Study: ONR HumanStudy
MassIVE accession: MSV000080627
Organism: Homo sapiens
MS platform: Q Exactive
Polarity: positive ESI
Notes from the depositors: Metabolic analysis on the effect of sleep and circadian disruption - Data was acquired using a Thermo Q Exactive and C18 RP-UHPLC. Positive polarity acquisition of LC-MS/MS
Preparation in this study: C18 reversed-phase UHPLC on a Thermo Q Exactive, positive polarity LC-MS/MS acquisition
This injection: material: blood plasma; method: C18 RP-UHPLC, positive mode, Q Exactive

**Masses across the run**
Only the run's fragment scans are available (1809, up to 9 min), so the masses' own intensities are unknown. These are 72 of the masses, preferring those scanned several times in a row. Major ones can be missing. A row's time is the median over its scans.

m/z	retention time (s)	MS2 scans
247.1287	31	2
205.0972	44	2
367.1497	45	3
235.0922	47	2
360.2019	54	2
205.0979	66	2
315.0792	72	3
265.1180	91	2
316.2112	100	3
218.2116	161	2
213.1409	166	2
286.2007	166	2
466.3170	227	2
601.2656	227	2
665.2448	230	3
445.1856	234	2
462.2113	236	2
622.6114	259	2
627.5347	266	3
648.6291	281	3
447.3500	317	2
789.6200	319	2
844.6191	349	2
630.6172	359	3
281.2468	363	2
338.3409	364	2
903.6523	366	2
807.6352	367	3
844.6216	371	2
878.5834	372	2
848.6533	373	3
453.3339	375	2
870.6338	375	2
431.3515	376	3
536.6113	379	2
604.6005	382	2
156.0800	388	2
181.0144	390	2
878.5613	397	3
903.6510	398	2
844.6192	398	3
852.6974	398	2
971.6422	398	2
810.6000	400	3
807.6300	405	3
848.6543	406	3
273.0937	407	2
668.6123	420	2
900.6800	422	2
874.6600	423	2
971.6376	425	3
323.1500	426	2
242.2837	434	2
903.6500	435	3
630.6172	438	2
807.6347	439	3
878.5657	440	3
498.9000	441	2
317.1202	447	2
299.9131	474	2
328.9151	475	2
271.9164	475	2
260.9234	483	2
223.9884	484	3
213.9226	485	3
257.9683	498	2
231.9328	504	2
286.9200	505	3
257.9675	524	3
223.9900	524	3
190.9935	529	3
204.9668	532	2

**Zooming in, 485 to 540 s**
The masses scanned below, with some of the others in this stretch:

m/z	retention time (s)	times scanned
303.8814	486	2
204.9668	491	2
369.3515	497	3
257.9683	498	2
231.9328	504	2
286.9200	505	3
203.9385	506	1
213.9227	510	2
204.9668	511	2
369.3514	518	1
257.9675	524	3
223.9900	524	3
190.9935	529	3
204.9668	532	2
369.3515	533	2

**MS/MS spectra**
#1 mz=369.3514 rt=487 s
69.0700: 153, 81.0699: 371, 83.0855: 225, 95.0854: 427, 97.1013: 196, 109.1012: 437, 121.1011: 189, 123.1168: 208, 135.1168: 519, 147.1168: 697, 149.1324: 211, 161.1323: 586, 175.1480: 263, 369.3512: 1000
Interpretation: Ion formula C27H45+; adduct and structure open. Class: Steroids and steroid derivatives.
Assigned peaks:
  69.0700 C5H9+
  81.0699 C6H9+
  83.0855 C6H11+
  95.0854 C7H11+
  97.1013 C7H13+
  109.1012 C8H13+
  121.1011 C9H13+
  123.1168 C9H15+
  135.1168 C10H15+
  147.1168 C11H15+
  149.1324 C11H17+
  161.1323 C12H17+
  175.1480 C13H19+
  369.3512 C27H45+ precursor

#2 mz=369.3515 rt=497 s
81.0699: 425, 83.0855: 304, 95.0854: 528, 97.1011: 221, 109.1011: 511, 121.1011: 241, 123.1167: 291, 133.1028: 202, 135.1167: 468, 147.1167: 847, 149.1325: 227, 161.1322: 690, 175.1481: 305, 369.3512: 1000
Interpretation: Ion formula C27H45+; adduct and structure open.
Assigned peaks:
  81.0699 C6H9+
  83.0855 C6H11+
  95.0854 C7H11+
  97.1011 C7H13+
  109.1011 C8H13+
  121.1011 C9H13+
  123.1167 C9H15+
  135.1167 C10H15+
  147.1167 C11H15+
  149.1325 C11H17+
  161.1322 C12H17+
  175.1481 C13H19+
  369.3512 C27H45+ precursor

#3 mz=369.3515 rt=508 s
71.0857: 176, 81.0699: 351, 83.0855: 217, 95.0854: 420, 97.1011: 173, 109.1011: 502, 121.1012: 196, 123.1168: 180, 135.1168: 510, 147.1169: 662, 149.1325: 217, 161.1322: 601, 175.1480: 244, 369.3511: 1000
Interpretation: Ion formula C27H45+; adduct and structure open.
Assigned peaks:
  71.0857 C5H11+
  81.0699 C6H9+
  83.0855 C6H11+
  95.0854 C7H11+
  97.1011 C7H13+
  109.1011 C8H13+
  121.1012 C9H13+
  123.1168 C9H15+
  135.1168 C10H15+
  147.1169 C11H15+
  149.1325 C11H17+
  161.1322 C12H17+
  175.1480 C13H19+
  369.3511 C27H45+ precursor

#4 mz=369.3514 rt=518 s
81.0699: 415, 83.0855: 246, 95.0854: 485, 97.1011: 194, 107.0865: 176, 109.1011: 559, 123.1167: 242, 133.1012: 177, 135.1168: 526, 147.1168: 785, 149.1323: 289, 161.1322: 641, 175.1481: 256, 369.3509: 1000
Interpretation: Ion formula C27H45+; adduct and structure open. Class: Steroids and steroid derivatives.
Assigned peaks:
  81.0699 C6H9+
  83.0855 C6H11+
  95.0854 C7H11+
  97.1011 C7H13+
  107.0865 C8H11+
  109.1011 C8H13+
  123.1167 C9H15+
  133.1012 C10H13+
  135.1168 C10H15+
  147.1168 C11H15+
  149.1323 C11H17+
  161.1322 C12H17+
  175.1481 C13H19+
  369.3509 C27H45+ precursor

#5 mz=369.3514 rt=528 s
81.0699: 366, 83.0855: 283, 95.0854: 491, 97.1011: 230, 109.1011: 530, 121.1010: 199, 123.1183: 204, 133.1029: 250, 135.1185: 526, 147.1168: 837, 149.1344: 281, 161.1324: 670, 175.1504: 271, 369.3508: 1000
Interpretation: Ion formula C27H45+; adduct and structure open. Class: Steroids and steroid derivatives.
Assigned peaks:
  81.0699 C6H9+
  83.0855 C6H11+
  95.0854 C7H11+
  97.1011 C7H13+
  109.1011 C8H13+
  121.1010 C9H13+
  147.1168 C11H15+
  161.1324 C12H17+
  369.3508 C27H45+ precursor

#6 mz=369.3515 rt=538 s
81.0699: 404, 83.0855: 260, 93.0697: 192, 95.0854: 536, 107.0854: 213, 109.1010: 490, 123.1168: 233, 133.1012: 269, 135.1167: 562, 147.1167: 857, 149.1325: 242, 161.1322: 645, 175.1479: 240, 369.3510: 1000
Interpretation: Ion formula C27H45+; adduct and structure open. Class: Steroids and steroid derivatives.
Assigned peaks:
  81.0699 C6H9+
  83.0855 C6H11+
  93.0697 C7H9+
  95.0854 C7H11+
  107.0854 C8H11+
  109.1010 C8H13+
  123.1168 C9H15+
  133.1012 C10H13+
  135.1167 C10H15+
  147.1167 C11H15+
  149.1325 C11H17+
  161.1322 C12H17+
  175.1479 C13H19+
  369.3510 C27H45+ precursor

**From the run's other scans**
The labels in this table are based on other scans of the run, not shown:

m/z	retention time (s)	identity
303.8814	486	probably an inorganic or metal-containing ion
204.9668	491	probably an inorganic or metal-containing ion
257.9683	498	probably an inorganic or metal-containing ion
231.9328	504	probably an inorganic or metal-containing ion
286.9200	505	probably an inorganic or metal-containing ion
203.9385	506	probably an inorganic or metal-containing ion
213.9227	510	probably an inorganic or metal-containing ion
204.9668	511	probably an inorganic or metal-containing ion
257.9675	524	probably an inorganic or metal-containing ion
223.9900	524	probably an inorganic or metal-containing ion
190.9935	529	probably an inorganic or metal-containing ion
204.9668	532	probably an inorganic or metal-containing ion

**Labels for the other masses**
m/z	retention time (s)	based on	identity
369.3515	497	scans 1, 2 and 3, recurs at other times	C27H45+ (perhaps background, or a peak's tail)
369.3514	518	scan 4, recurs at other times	C27H45+ (perhaps background, or a peak's tail)
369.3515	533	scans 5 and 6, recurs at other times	C27H45+ (perhaps background, or a peak's tail)